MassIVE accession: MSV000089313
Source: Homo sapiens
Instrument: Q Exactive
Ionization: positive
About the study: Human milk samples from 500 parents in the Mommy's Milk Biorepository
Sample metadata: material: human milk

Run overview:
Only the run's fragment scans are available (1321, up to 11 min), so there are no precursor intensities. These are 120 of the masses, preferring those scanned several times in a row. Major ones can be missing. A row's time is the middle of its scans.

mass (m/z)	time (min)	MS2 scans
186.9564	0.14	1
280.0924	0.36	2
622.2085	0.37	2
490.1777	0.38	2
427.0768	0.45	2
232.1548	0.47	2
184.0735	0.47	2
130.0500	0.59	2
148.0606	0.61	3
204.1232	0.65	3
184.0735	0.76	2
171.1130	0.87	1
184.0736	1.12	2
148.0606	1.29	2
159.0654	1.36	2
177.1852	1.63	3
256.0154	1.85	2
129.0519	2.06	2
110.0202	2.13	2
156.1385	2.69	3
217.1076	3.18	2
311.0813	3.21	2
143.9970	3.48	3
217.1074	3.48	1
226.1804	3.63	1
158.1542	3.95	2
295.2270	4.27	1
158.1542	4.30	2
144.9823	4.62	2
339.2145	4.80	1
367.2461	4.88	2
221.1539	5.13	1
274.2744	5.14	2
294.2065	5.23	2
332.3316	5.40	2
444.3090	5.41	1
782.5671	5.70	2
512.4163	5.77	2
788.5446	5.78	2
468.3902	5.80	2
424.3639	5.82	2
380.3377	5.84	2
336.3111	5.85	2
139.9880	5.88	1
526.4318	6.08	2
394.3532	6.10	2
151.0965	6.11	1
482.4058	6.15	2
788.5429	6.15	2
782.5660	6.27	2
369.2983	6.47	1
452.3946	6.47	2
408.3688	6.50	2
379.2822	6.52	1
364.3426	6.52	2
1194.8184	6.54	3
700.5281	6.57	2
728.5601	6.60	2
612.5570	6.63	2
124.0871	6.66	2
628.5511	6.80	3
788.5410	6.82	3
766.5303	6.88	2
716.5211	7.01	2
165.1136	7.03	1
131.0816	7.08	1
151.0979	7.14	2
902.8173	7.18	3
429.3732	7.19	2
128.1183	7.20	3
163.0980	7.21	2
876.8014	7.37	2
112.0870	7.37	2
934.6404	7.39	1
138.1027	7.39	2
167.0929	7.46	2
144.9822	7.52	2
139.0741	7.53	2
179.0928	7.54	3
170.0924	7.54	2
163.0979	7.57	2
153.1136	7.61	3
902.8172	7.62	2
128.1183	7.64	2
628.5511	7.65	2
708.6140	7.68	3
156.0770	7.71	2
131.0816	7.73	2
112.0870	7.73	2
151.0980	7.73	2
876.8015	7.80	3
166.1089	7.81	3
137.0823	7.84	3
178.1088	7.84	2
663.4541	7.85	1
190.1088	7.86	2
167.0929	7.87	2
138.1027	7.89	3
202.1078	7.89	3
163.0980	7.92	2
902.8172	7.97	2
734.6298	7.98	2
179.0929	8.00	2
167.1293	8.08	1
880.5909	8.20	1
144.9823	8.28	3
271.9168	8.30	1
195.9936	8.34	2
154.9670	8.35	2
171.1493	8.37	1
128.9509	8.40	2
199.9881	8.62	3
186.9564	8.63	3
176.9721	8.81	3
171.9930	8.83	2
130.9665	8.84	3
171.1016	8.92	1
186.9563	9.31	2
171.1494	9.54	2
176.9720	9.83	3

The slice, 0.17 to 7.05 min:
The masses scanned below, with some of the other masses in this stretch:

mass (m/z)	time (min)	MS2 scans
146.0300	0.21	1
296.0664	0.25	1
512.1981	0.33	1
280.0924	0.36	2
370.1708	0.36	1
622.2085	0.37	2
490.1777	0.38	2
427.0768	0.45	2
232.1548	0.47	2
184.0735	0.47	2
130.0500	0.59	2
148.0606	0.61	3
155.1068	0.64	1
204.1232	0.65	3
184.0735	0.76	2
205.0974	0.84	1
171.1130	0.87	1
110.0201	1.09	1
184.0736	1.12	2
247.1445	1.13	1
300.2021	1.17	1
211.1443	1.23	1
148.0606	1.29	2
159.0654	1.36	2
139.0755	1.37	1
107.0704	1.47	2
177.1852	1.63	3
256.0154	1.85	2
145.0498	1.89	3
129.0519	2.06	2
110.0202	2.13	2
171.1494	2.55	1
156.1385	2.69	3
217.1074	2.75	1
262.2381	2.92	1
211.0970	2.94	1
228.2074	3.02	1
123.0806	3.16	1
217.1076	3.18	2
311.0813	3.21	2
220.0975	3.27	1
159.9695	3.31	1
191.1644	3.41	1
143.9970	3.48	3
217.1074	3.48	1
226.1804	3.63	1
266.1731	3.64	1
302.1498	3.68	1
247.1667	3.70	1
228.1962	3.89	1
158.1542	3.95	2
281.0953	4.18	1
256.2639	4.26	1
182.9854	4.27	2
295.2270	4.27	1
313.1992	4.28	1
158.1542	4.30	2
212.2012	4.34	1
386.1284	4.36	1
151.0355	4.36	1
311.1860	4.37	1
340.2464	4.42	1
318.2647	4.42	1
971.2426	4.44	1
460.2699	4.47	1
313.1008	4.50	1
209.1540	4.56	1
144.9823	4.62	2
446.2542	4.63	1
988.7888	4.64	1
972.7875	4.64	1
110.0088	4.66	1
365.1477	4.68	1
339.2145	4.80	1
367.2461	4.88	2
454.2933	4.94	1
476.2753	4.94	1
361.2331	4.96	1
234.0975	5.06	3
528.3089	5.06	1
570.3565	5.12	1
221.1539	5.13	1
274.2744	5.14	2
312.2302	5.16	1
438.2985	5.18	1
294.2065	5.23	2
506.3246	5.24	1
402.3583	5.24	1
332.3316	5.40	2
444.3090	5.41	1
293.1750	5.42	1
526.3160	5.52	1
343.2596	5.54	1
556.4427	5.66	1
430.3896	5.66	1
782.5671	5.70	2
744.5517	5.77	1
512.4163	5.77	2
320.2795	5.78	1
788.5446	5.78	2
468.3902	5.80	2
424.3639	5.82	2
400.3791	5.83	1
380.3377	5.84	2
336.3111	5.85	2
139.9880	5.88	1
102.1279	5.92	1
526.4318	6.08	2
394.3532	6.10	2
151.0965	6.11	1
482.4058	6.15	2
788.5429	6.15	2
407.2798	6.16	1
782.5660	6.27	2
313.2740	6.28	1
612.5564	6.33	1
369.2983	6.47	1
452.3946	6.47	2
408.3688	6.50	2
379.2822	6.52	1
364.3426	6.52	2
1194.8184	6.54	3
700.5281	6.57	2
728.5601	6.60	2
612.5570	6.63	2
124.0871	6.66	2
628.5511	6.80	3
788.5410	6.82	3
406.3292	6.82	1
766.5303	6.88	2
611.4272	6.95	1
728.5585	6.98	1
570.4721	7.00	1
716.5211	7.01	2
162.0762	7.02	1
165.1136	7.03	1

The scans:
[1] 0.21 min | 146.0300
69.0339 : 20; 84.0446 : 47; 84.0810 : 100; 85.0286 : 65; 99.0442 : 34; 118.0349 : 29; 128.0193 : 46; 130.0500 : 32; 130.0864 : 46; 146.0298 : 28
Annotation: Neutral losses: H2O to 128.0193, CO to 118.0349. No formula scored well. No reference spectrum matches.

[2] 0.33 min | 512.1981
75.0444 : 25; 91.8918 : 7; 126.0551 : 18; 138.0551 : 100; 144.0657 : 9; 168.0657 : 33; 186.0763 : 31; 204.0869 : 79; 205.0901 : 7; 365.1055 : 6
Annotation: [M+H-H2O]+ of C20H35NO15; a weak lead is globo-H, CC(=O)NC1C(O)OC(CO)C(O)C1OC1OC(CO)C(O)C(O)C1OC1OC(C)C(O)C(O)C1O or something close to it. Class: Organooxygen compounds.
Candidates for C20H35NO15 [M+H-H2O]+, with the chance of each: 0.31 globo-H, CC(=O)NC1C(O)OC(CO)C(O)C1OC1OC(CO)C(O)C(O)C1OC1OC(C)C(O)C(O)C1O | 0.08 Glycan Le-X Trisaccharide, CC(=O)NC1C(O)OC(CO)C(OC2OC(CO)C(O)C(O)C2O)C1OC1OC(C)C(O)C(O)C1O | 0.06 Glycan Le-A Trisaccharide, CC(=O)NC1C(O)OC(CO)C(OC2OC(C)C(O)C(O)C2O)C1OC1OC(CO)C(O)C(O)C1O | 0.55 something else
Peak formulas, by exact mass: m/z 204.0869 C8H14NO5+ | m/z 186.0763 C8H12NO4+ | m/z 168.0657 C8H10NO3+ | m/z 144.0657 C6H10NO3+ | m/z 138.0551 C7H8NO2+ | m/z 126.0551 C6H8NO2+ | m/z 75.0444 C3H7O2+

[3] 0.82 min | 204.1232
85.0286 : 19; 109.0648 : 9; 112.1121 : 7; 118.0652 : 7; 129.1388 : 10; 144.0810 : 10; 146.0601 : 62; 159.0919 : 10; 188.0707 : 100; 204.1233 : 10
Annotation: Tentative composition C9H18NO4+. Much of the strong signal is not assigned to this ion.

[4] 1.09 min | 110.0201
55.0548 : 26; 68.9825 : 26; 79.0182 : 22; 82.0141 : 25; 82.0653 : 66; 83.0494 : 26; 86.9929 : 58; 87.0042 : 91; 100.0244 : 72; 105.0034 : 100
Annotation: Reads as inorganic or metal-containing ion.

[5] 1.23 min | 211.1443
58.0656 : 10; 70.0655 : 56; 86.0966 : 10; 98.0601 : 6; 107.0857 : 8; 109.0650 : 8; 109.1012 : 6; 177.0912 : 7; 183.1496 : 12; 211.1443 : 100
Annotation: [M+H]+ of C11H18N2O2; a weak lead is Cyclo(proline-leucine), CC(C)CC1NC(=O)C2CCCN2C1=O or something close to it. Class: Carboxylic acids and derivatives.
Peak formulas, by exact mass: m/z 211.1443 C11H19N2O2+ (precursor) | m/z 183.1496 C10H19N2O+ (CO lost) | m/z 109.1012 C8H13+ | m/z 109.0650 C7H9O+ | m/z 107.0857 C8H11+ | m/z 98.0601 C5H8NO+ | m/z 86.0966 C5H12N+ | m/z 70.0655 C4H8N+ | m/z 58.0656 C3H8N+

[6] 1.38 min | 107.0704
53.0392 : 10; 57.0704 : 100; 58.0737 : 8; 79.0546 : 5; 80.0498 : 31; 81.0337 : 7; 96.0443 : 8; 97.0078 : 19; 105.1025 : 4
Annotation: Ion C4H11O3+, likely [M+H]+ of C4H10O3; structure open.

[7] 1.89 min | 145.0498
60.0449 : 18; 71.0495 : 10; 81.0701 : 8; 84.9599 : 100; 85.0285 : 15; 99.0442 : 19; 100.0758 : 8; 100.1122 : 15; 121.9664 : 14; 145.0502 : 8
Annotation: Composition C6H9O4+; not identified further. Much of the strong signal is not assigned to this ion.

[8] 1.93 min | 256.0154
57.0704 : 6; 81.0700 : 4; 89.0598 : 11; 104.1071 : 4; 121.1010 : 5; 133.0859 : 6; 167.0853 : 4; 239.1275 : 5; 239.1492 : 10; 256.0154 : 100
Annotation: Composition C9H8Cl2N5+; not identified further. This scan alone may not settle the call.

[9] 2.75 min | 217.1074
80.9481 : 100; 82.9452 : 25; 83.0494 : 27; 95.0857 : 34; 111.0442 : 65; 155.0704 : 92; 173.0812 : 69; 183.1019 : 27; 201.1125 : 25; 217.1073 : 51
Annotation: Small ions: 173.0812 C8H13O4+, 155.0704 C8H11O3+, 111.0442 C6H7O2+, 95.0857 C7H11+, 83.0494 C5H7O+. No formula scored well. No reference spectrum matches.

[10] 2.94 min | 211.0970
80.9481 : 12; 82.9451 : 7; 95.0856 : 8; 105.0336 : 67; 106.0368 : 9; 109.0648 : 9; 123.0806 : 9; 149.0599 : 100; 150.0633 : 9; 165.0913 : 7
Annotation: Tentatively 2-(2-Hydroxyethoxy)ethyl benzoate, O=C(OCCOCCO)c1ccccc1 (C11H14O4, [M+H]+). Class: Benzene and substituted derivatives.
Candidates for C11H14O4 [M+H]+, with the chance of each: 0.51 2-(2-Hydroxyethoxy)ethyl benzoate, O=C(OCCOCCO)c1ccccc1 | 0.49 something else
Peak formulas, by exact mass: m/z 165.0913 C10H13O2+ (CH2O2 lost) | m/z 149.0599 C9H9O2+ (C2H6O2 lost) | m/z 123.0806 C8H11O+ (C3H4O3 lost) | m/z 109.0648 C7H9O+ | m/z 105.0336 C7H5O+ | m/z 95.0856 C7H11+

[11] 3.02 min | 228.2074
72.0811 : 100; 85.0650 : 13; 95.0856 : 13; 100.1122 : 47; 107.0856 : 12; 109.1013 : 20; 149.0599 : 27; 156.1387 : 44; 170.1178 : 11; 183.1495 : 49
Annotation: Composition C12H26N3O+; not identified further. This scan alone may not settle the call.
Peak formulas, by exact mass: m/z 183.1495 C10H19N2O+ (C2H7N lost) | m/z 156.1387 C9H18NO+ (C3H8N2 lost) | m/z 109.1013 C8H13+ | m/z 107.0856 C8H11+ | m/z 100.1122 C6H14N+ | m/z 95.0856 C7H11+ | m/z 85.0650 C5H9O+ | m/z 72.0811 C4H10N+

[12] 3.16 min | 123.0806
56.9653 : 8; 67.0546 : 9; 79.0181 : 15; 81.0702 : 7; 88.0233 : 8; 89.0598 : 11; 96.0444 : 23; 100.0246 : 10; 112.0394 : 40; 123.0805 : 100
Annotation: Ion C8H11O+, likely [M+H]+ of C8H10O; structure open.

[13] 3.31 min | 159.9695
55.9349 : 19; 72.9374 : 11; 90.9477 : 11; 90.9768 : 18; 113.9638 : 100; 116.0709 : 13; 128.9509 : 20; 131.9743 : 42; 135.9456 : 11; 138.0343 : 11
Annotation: Reads as inorganic or metal-containing ion.

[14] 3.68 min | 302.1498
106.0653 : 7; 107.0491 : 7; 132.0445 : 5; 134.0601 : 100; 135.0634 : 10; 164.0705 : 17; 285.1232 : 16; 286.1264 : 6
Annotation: Ion C16H20N3O3+, likely [M+NH4]+ of C16H16N2O3; structure open.
Candidates for C16H16N2O3 [M+NH4]+, with the chance of each: 0.19 COC(=O)Nc1ccc(Cc2ccc(NC=O)cc2)cc1 (in silico) | 0.81 something else
Peak formulas, by exact mass: m/z 285.1232 C16H17N2O3+ (NH3 lost) | m/z 164.0705 C9H10NO2+ | m/z 134.0601 C8H8NO+ | m/z 132.0445 C8H6NO+ | m/z 107.0491 C7H7O+ | m/z 106.0653 C7H8N+

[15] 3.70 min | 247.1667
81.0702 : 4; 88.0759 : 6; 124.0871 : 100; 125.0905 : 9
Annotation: Tentative composition C12H19N6+. This scan alone may not settle the call.
Peak formulas, by exact mass: m/z 124.0871 C6H10N3+ | m/z 81.0702 C6H9+

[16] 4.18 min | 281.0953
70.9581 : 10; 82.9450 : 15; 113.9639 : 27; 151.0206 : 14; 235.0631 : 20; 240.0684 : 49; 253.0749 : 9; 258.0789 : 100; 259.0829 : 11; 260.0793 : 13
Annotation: Probably not a sample metabolite as such: iron adduct ion, FeC12H21N2O2+.

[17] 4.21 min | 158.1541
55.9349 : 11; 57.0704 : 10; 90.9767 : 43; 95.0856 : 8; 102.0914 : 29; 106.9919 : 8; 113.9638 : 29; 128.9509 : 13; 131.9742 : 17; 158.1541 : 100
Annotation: Ion C9H20NO+, likely [M+H]+ of C9H19NO; structure open.

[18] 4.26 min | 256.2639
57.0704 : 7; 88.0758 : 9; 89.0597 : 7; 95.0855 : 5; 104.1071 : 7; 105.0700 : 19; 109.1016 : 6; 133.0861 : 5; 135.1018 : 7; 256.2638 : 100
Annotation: Ion C16H34NO+, likely [M+H]+ of C16H33NO; structure open.

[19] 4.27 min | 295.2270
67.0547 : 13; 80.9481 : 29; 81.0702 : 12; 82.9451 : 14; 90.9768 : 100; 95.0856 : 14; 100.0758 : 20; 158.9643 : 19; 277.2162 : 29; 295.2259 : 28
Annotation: Tentative composition C18H31O3+. Much of the strong signal is not assigned to this ion.

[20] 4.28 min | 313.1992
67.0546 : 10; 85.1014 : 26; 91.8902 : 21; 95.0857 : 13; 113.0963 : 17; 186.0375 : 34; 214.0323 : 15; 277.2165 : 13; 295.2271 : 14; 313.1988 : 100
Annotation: Small ions: 113.0963 C7H13O+, 95.0857 C7H11+, 85.1014 C6H13+, 67.0546 C5H7+. No formula scored well. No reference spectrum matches.

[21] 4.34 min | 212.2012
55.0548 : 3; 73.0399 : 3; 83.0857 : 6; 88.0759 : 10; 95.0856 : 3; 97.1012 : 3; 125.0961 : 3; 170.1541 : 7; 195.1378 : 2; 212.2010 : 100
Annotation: Ion C13H26NO+, likely [M+H]+ of C13H25NO; structure open.
Candidates for C13H25NO [M+H]+, with the chance of each: 0.26 N-Ethyl-4-menthane-3-carboxamide, CCNC(=O)C1CC(C)CCC1C(C)C | 0.74 something else
Peak formulas, by exact mass: m/z 212.2010 C13H26NO+ (precursor) | m/z 170.1541 C10H20NO+ (C3H6 lost) | m/z 125.0961 C8H13O+ (C5H13N lost) | m/z 97.1012 C7H13+ | m/z 95.0856 C7H11+ | m/z 88.0759 C4H10NO+ | m/z 83.0857 C6H11+ | m/z 55.0548 C4H7+

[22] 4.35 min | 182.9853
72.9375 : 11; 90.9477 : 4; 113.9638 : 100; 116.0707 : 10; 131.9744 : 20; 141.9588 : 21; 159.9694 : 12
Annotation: Reads as inorganic or metal-containing ion.

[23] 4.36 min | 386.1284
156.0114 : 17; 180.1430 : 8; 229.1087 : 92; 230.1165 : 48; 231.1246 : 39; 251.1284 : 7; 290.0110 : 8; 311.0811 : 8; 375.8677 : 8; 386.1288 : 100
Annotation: Ion C18H20N5O3S+, likely [M+H]+ of C18H19N5O3S; structure open.
Candidates for C18H19N5O3S [M+H]+, with the chance of each: 0.26 Nc1ccc(S(=O)(=O)Nc2nc3ccccc3nc2N2CCOCC2)cc1 | 0.74 something else
Peak formulas, by exact mass: m/z 386.1288 C18H20N5O3S+ (precursor) | m/z 231.1246 C12H15N4O+ | m/z 230.1165 C12H14N4O+• | m/z 229.1087 C12H13N4O+ | m/z 156.0114 C6H6NO2S+

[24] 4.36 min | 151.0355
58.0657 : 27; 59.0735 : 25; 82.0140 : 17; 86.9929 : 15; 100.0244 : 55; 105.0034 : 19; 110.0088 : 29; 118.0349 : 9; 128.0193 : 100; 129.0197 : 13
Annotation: Probably not a sample metabolite as such: magnesium adduct ion, MgC5H7N2O2+.

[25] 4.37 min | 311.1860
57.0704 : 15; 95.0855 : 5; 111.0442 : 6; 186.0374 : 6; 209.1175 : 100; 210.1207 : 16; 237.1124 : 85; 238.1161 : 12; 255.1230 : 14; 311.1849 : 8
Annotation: Ion C17H27O5+, likely [M+H]+ of C17H26O5; structure open.
Peak formulas, by exact mass: m/z 311.1849 C17H27O5+ (precursor) | m/z 255.1230 C13H19O5+ (C4H8 lost) | m/z 237.1124 C13H17O4+ (C4H10O lost) | m/z 209.1175 C12H17O3+ | m/z 111.0442 C6H7O2+ | m/z 95.0855 C7H11+ | m/z 57.0704 C4H9+

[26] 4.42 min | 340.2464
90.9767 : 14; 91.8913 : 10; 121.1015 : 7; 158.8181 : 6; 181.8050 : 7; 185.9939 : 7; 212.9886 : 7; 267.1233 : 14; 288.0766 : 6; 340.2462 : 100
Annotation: Tentative composition C17H35NNaO4+. Another ion of the same compound would help confirm this.

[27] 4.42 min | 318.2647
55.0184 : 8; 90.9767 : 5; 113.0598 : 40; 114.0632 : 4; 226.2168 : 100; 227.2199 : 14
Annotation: Ranked ion formulas (unconfirmed): C17H36NO4+, score 0.67. Assuming C17H36NO4+: fragments: 226.2168 C14H28NO+, 113.0598 C6H9O2+, 55.0184 C3H3O+. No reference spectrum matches.

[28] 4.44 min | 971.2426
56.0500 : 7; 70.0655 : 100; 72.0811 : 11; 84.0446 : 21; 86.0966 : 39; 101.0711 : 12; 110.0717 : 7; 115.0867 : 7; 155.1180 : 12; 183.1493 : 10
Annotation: Small ions: 155.1180 C8H15N2O+, 115.0867 C5H11N2O+, 110.0717 C5H8N3+, 101.0711 C4H9N2O+, 86.0966 C5H12N+, 84.0446 C4H6NO+, 72.0811 C4H10N+, 70.0655 C4H8N+, 56.0500 C3H6N+. No formula scored well. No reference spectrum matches.

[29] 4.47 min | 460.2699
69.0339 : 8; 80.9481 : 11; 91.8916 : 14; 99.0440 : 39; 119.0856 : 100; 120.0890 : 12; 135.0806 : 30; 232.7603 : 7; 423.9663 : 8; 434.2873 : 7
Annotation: Composition C26H38NO6+; not identified further. This scan alone may not settle the call.
Peak formulas, by exact mass: m/z 135.0806 C9H11O+ | m/z 119.0856 C9H11+ | m/z 99.0440 C5H7O2+ | m/z 69.0339 C4H5O+

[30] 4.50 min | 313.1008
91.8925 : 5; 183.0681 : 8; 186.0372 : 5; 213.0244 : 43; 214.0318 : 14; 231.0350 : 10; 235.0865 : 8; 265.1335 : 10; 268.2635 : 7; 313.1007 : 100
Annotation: Ranked ion formulas (unconfirmed): C17H17N2O2S+, score 0.78. The first would be C17H16N2O2S as [M+H]+. Assuming C17H17N2O2S+: assigned product ions: 265.1335 C17H17N2O+, 235.0865 C15H11N2O+, 214.0318 C12H8NOS+, 186.0372 C11H8NS+. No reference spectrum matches.

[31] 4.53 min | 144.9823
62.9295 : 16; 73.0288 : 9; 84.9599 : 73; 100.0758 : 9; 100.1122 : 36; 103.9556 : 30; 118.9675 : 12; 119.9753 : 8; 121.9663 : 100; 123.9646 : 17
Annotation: Reads as inorganic or metal-containing ion.

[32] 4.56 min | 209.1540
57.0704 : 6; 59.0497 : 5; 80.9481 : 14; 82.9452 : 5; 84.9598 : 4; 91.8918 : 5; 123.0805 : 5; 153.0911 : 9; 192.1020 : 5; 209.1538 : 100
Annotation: Tentative composition C13H21O2+.
Peak formulas, by exact mass: m/z 209.1538 C13H21O2+ (precursor) | m/z 153.0911 C9H13O2+ (C4H8 lost) | m/z 123.0805 C8H11O+ (C5H10O lost) | m/z 59.0497 C3H7O+ | m/z 57.0704 C4H9+

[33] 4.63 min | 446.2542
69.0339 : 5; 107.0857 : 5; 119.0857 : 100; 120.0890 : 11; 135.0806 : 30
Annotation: Ion C25H36NO6+, likely [M+NH4]+ of C25H32O6; structure open.
Candidates for C25H32O6 [M+NH4]+, with the chance of each: 0.13 Cc1ccc(C2OC(C(O)CO)C3OC(c4ccc(C)c(C)c4)OC(C)C3O2)cc1C | 0.09 Cc1ccc(C2OC3COC(c4ccc(C(C)C)cc4)OC3C(C(O)CO)O2)cc1C | 0.05 Cc1ccc(C2OCC3OC(c4ccc(C(C)C)cc4)OC(C(O)CO)C3O2)cc1C | 0.73 something else
Peak formulas, by exact mass: m/z 135.0806 C9H11O+ | m/z 119.0857 C9H11+ | m/z 107.0857 C8H11+ | m/z 69.0339 C4H5O+

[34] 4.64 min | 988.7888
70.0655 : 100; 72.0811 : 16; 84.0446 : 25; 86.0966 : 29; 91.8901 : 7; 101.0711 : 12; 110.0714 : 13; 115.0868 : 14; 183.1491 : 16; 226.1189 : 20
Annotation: Small ions: 115.0868 C5H11N2O+, 110.0714 C5H8N3+, 101.0711 C4H9N2O+, 86.0966 C5H12N+, 84.0446 C4H6NO+, 72.0811 C4H10N+, 70.0655 C4H8N+. No formula scored well. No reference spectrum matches.

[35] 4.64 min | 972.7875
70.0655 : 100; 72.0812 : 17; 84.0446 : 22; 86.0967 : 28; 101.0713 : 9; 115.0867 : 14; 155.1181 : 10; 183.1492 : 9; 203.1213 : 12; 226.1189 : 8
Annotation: Small ions: 155.1181 C8H15N2O+, 115.0867 C5H11N2O+, 101.0713 C4H9N2O+, 86.0967 C5H12N+, 84.0446 C4H6NO+, 72.0812 C4H10N+, 70.0655 C4H8N+. No formula scored well. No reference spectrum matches.

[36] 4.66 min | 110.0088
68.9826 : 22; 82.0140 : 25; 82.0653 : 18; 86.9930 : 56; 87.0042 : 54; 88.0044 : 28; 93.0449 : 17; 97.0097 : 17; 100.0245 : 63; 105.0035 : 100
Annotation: Probably not a sample metabolite as such: magnesium adduct ion, MgC3H4NO2+.

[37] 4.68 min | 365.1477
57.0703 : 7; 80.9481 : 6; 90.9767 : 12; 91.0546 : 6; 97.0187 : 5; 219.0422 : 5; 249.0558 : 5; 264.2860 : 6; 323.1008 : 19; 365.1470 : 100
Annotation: Composition C19H22N2NaO4+; not identified further. Another ion of the same compound would help confirm this.

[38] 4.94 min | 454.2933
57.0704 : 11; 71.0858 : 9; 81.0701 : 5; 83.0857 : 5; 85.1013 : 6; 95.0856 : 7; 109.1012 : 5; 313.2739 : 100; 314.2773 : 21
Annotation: Fragments are those of a lysophosphatidylethanolamine. Mass fits LPE 16:0, C21H44NO7P, as [M+H]+.
Peak formulas, by exact mass: m/z 313.2739 C19H37O3+ | m/z 109.1012 C8H13+ | m/z 95.0856 C7H11+ | m/z 85.1013 C6H13+ | m/z 83.0857 C6H11+ | m/z 81.0701 C6H9+ | m/z 71.0858 C5H11+ | m/z 57.0704 C4H9+

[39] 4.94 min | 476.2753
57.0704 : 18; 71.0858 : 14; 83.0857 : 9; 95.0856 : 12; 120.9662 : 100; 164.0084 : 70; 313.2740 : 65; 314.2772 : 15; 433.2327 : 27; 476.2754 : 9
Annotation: Appears at about the same time as scan 38, and the two masses fit one molecule, C21H44NO7P, as [M+H]+ there and [M+Na]+ here. That would make the ion C21H44NNaO7P+.
Peak formulas, by exact mass: m/z 476.2754 C21H44NNaO7P+ (precursor) | m/z 433.2327 C19H39NaO7P+ (C2H5N lost) | m/z 313.2740 C19H37O3+ | m/z 164.0084 C2H8NNaO4P+ | m/z 95.0856 C7H11+ | m/z 83.0857 C6H11+ | m/z 71.0858 C5H11+ | m/z 57.0704 C4H9+

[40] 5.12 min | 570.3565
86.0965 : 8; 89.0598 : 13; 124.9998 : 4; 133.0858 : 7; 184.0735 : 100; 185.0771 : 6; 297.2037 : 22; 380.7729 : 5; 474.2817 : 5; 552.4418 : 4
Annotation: Ion C30H53NO7P+, likely [M+H]+ of C30H52NO7P; structure open. This scan alone may not settle the call.
Peak formulas, by exact mass: m/z 184.0735 C5H15NO4P+ | m/z 124.9998 C2H6O4P+ | m/z 86.0965 C5H12N+

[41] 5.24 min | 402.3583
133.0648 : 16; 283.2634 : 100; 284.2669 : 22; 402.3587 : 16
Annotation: Tentative composition C23H48NO4+.
Peak formulas, by exact mass: m/z 402.3587 C23H48NO4+ (precursor) | m/z 283.2634 C18H35O2+ | m/z 133.0648 C9H9O+

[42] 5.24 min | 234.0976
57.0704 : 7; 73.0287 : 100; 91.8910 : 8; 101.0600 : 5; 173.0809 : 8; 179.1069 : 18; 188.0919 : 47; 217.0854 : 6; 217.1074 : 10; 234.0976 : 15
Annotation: Composition C9H16NO6+; not identified further. Class: Carboxylic acids and derivatives. This scan alone may not settle the call.
Candidates for C9H15NO6 [M+H]+, with the chance of each: 0.38 2-[bis(2-formyloxyethyl)amino]ethyl formate, O=COCCN(CCOC=O)CCOC=O | 0.05 3-[bis(2-formyloxyethyl)amino]propanoic acid, O=COCCN(CCOC=O)CCC(=O)O | 0.04 3-[bis(2-carboxyethyl)amino]propanoic acid, O=C(O)CCN(CCC(=O)O)CCC(=O)O | 0.53 something else
Peak formulas, by exact mass: m/z 234.0976 C9H16NO6+ (precursor) | m/z 188.0919 C8H14NO4+ (CH2O2 lost) | m/z 173.0809 C8H13O4+ (CH3NO2 lost) | m/z 101.0600 C5H9O2+ | m/z 73.0287 C3H5O2+ | m/z 57.0704 C4H9+

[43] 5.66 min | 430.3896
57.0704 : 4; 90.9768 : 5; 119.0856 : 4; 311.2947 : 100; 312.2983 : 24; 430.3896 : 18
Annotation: [M]+ of C25H52NO4; a weak lead is bis(2-hydroxyethyl)-methyl-(2-octadecanoyloxyethyl)azanium, CCCCCCCCCCCCCCCCCC(=O)OCC[N+](C)(CCO)CCO or something close to it.
Peak formulas, by exact mass: m/z 430.3896 C25H52NO4+ (precursor) | m/z 311.2947 C20H39O2+ | m/z 119.0856 C9H11+ | m/z 57.0704 C4H9+

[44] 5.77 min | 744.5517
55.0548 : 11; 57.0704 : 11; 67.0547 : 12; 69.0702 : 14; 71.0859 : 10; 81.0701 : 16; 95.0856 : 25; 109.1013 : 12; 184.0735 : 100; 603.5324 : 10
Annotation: Small ions: 109.1013 C8H13+, 95.0856 C7H11+, 81.0701 C6H9+, 71.0859 C5H11+, 69.0702 C5H9+, 67.0547 C5H7+, 57.0704 C4H9+, 55.0548 C4H7+. No formula scored well. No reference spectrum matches.

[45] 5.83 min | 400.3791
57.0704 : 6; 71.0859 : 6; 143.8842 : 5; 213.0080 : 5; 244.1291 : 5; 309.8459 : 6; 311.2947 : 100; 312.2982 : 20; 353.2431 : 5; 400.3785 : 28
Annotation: Composition C24H50NO3+; not identified further. This scan alone may not settle the call.
Peak formulas, by exact mass: m/z 400.3785 C24H50NO3+ (precursor) | m/z 311.2947 C20H39O2+ (C4H11NO lost) | m/z 71.0859 C5H11+ | m/z 57.0704 C4H9+

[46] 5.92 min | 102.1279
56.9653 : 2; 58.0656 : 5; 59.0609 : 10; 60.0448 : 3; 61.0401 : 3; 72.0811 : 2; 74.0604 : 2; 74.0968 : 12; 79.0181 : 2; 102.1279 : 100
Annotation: Ion C6H16N+, likely [M+H]+ of C6H15N; structure open.

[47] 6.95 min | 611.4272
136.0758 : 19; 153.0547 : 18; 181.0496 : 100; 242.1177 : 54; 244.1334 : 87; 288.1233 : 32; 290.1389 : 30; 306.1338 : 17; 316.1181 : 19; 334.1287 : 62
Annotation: Small ions: 153.0547 C8H9O3+, 136.0758 C8H10NO+. No formula scored well. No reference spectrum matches.

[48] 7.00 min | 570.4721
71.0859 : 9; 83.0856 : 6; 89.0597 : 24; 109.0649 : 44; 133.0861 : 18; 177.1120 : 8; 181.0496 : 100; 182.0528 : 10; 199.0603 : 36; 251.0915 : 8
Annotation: Ion C33H64NO6+, likely [M+NH4]+ of C33H60O6; structure open. This scan alone may not settle the call.
Candidates for C33H60O6 [M+NH4]+, with the chance of each: 0.15 tris(2-ethylhexyl) cyclohexane-1,2,4-tricarboxylate, CCCCC(CC)COC(=O)C1CCC(C(=O)OCC(CC)CCCC)C(C(=O)OCC(CC)CCCC)C1 | 0.04 tris(2-ethylhexyl) cyclohexane-1,2,3-tricarboxylate, CCCCC(CC)COC(=O)C1CCCC(C(=O)OCC(CC)CCCC)C1C(=O)OCC(CC)CCCC | 0.04 tris(2-ethylhexyl) cyclohexane-1,3,5-tricarboxylate, CCCCC(CC)COC(=O)C1CC(C(=O)OCC(CC)CCCC)CC(C(=O)OCC(CC)CCCC)C1 | 0.03 tris(6-methylheptyl) cyclohexane-1,2,4-tricarboxylate, CC(C)CCCCCOC(=O)C1CCC(C(=O)OCCCCCC(C)C)C(C(=O)OCCCCCC(C)C)C1 | 0.03 trioctyl cyclohexane-1,2,4-tricarboxylate, CCCCCCCCOC(=O)C1CCC(C(=O)OCCCCCCCC)C(C(=O)OCCCCCCCC)C1 | 0.71 something else
Peak formulas, by exact mass: m/z 199.0603 C9H11O5+ | m/z 181.0496 C9H9O4+ | m/z 109.0649 C7H9O+ | m/z 83.0856 C6H11+ | m/z 71.0859 C5H11+

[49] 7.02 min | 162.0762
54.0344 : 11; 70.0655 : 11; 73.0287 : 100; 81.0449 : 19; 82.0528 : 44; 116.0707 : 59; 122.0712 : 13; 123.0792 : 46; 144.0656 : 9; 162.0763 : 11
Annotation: Composition C6H12NO4+; not identified further. This scan alone may not settle the call.
Peak formulas, by exact mass: m/z 162.0763 C6H12NO4+ (precursor) | m/z 144.0656 C6H10NO3+ (H2O lost) | m/z 116.0707 C5H10NO2+ (CH2O2 lost) | m/z 73.0287 C3H5O2+ (C3H7NO2 lost) | m/z 70.0655 C4H8N+ (C2H4O4 lost) | m/z 54.0344 C3H4N+

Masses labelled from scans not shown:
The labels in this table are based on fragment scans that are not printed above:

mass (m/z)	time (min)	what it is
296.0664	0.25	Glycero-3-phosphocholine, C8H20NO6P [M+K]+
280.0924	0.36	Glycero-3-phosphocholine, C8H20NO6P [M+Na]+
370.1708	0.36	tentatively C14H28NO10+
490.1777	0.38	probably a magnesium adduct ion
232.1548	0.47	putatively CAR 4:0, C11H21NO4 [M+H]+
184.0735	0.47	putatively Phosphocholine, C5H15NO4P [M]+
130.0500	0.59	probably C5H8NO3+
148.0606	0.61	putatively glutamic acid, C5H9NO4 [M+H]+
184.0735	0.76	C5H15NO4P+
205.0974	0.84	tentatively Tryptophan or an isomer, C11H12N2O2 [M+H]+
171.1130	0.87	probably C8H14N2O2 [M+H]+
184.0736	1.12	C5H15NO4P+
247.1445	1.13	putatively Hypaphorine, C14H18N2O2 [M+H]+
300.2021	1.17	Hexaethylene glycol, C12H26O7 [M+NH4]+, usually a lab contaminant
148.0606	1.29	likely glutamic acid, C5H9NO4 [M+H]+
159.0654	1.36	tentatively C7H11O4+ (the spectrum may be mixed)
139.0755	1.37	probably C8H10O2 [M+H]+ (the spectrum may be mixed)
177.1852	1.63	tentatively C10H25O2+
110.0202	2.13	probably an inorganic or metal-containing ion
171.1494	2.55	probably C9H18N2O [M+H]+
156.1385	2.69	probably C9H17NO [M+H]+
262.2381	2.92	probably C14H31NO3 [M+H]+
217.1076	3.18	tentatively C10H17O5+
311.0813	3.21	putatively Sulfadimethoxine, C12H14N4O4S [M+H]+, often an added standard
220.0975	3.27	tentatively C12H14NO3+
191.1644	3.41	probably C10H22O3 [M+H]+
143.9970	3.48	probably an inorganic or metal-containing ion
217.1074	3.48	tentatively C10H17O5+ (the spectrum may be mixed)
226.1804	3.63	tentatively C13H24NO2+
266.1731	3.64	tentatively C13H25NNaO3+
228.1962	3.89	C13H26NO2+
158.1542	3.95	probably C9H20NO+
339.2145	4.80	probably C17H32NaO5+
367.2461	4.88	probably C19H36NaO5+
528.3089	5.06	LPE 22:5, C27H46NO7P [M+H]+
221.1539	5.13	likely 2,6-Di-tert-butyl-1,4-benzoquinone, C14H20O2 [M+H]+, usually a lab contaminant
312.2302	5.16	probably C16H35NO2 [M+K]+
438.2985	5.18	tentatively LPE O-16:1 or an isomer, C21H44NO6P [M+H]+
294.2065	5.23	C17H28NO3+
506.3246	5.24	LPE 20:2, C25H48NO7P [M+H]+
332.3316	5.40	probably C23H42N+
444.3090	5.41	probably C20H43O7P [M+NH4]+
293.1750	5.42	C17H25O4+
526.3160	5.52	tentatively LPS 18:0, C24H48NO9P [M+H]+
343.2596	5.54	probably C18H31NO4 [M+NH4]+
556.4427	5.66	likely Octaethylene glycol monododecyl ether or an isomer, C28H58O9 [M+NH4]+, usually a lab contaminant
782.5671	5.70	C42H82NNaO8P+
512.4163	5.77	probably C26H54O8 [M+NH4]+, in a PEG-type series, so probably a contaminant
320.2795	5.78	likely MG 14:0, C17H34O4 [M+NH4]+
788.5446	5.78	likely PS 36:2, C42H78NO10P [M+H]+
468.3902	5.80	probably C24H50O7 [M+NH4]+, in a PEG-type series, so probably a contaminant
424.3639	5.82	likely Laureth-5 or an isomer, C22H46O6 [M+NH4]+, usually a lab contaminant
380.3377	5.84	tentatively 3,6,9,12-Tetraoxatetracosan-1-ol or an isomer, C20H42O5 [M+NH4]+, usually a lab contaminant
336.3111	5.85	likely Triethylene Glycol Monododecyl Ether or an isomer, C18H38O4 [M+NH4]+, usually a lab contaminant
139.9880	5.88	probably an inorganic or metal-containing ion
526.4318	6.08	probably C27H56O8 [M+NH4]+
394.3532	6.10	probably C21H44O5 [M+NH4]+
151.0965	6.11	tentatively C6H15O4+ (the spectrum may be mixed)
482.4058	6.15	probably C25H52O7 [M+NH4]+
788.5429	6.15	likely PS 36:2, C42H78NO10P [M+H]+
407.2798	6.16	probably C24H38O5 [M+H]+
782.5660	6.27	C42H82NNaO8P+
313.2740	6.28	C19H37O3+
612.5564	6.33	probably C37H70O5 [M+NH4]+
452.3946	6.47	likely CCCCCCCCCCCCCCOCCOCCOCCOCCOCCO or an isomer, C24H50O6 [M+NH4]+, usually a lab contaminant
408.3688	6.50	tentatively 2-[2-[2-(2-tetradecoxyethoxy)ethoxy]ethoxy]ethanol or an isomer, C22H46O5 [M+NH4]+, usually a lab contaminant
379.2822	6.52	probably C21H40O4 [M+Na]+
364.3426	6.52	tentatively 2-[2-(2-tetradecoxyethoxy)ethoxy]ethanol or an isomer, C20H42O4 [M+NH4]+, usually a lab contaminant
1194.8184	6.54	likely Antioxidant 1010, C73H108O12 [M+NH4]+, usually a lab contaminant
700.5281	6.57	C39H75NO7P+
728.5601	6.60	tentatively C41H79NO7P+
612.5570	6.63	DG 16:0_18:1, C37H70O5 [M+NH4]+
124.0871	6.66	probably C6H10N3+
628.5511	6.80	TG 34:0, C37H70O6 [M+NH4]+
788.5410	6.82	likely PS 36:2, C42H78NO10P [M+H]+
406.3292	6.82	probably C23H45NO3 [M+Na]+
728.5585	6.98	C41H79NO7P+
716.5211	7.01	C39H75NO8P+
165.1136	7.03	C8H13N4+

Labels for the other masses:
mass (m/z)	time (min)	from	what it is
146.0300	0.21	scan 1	unassigned
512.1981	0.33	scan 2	tentatively globo-H or an isomer, C20H35NO15 [M+H-H2O]+
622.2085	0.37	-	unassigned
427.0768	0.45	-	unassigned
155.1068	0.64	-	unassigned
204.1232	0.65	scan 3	tentatively C9H18NO4+ (the spectrum may be mixed)
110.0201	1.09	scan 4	probably an inorganic or metal-containing ion
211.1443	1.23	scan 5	tentatively Cyclo(proline-leucine) or an isomer, C11H18N2O2 [M+H]+
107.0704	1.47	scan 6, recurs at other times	probably C4H10O3 [M+H]+ (perhaps background, or a peak's tail)
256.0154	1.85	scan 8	probably C9H8Cl2N5+
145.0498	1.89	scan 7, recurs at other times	probably C6H9O4+ (the spectrum may be mixed) (perhaps background, or a peak's tail)
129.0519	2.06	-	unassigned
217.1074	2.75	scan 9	unassigned
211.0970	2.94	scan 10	tentatively 2-(2-Hydroxyethoxy)ethyl benzoate, C11H14O4 [M+H]+, usually a lab contaminant
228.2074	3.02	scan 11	probably C12H26N3O+
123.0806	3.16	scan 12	probably C8H10O [M+H]+
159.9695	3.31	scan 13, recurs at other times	probably an inorganic or metal-containing ion (perhaps background, or a peak's tail)
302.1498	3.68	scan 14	probably C16H16N2O3 [M+NH4]+
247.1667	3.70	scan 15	tentatively C12H19N6+
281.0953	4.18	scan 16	probably an iron adduct ion
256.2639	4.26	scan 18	probably C16H33NO [M+H]+
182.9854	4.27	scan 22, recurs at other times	probably an inorganic or metal-containing ion (perhaps background, or a peak's tail)
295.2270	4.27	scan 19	tentatively C18H31O3+ (the spectrum may be mixed)
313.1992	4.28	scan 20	unassigned
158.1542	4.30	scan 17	probably C9H19NO [M+H]+
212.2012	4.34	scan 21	probably C13H25NO [M+H]+
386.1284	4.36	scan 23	probably C18H19N5O3S [M+H]+
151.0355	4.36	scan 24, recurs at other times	probably a magnesium adduct ion (perhaps background, or a peak's tail)
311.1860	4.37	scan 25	probably C17H26O5 [M+H]+
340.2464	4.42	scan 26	tentatively C17H35NNaO4+
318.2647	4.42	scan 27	unassigned
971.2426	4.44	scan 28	unassigned
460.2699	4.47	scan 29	probably C26H38NO6+
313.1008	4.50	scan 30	unassigned
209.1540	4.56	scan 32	tentatively C13H21O2+
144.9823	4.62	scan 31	probably an inorganic or metal-containing ion
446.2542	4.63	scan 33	probably C25H32O6 [M+NH4]+
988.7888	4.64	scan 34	unassigned
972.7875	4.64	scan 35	unassigned
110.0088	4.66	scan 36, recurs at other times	probably a magnesium adduct ion (perhaps background, or a peak's tail)
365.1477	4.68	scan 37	probably C19H22N2NaO4+
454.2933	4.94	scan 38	LPE 16:0, C21H44NO7P [M+H]+
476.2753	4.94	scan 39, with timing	probably [M+Na]+ of the molecule that gives 454.2933 (LPE 16:0)
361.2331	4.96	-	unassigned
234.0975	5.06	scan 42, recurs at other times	probably C9H16NO6+ (perhaps background, or a peak's tail)
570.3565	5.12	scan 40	probably C30H52NO7P [M+H]+
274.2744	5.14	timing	probably [M+H]+ of the molecule that gives 312.2302 (C16H35NO2)
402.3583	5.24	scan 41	tentatively C23H48NO4+
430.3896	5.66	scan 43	tentatively bis(2-hydroxyethyl)-methyl-(2-octadecanoyloxyethyl)azanium or an isomer, C25H52NO4 [M]+, usually a lab contaminant
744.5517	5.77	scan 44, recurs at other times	unassigned (perhaps background, or a peak's tail)
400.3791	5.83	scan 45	probably C24H50NO3+
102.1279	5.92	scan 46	probably C6H15N [M+H]+
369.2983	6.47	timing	probably [M+Na]+ of the molecule that gives 364.3426 (tentatively 2-[2-(2-tetradecoxyethoxy)ethoxy]ethanol or an isomer), usually a lab contaminant
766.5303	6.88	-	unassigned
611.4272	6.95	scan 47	unassigned
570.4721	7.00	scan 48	probably C33H60O6 [M+NH4]+
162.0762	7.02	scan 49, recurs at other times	probably C6H12NO4+ (perhaps background, or a peak's tail)

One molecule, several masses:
- At 4.94 min, 2 masses probably come from one molecule, LPE 16:0 (C21H44NO7P): 454.2933 [M+H]+ and 476.2753 [M+Na]+.
- At 5.16 min, 2 masses probably come from one molecule, C16H35NO2: 312.2302 [M+K]+ and 274.2744 [M+H]+.
- At 6.52 min, 2 masses probably come from one molecule, tentatively 2-[2-(2-tetradecoxyethoxy)ethoxy]ethanol or an isomer (C20H42O4), usually a lab contaminant: 364.3426 [M+NH4]+ and 369.2983 [M+Na]+.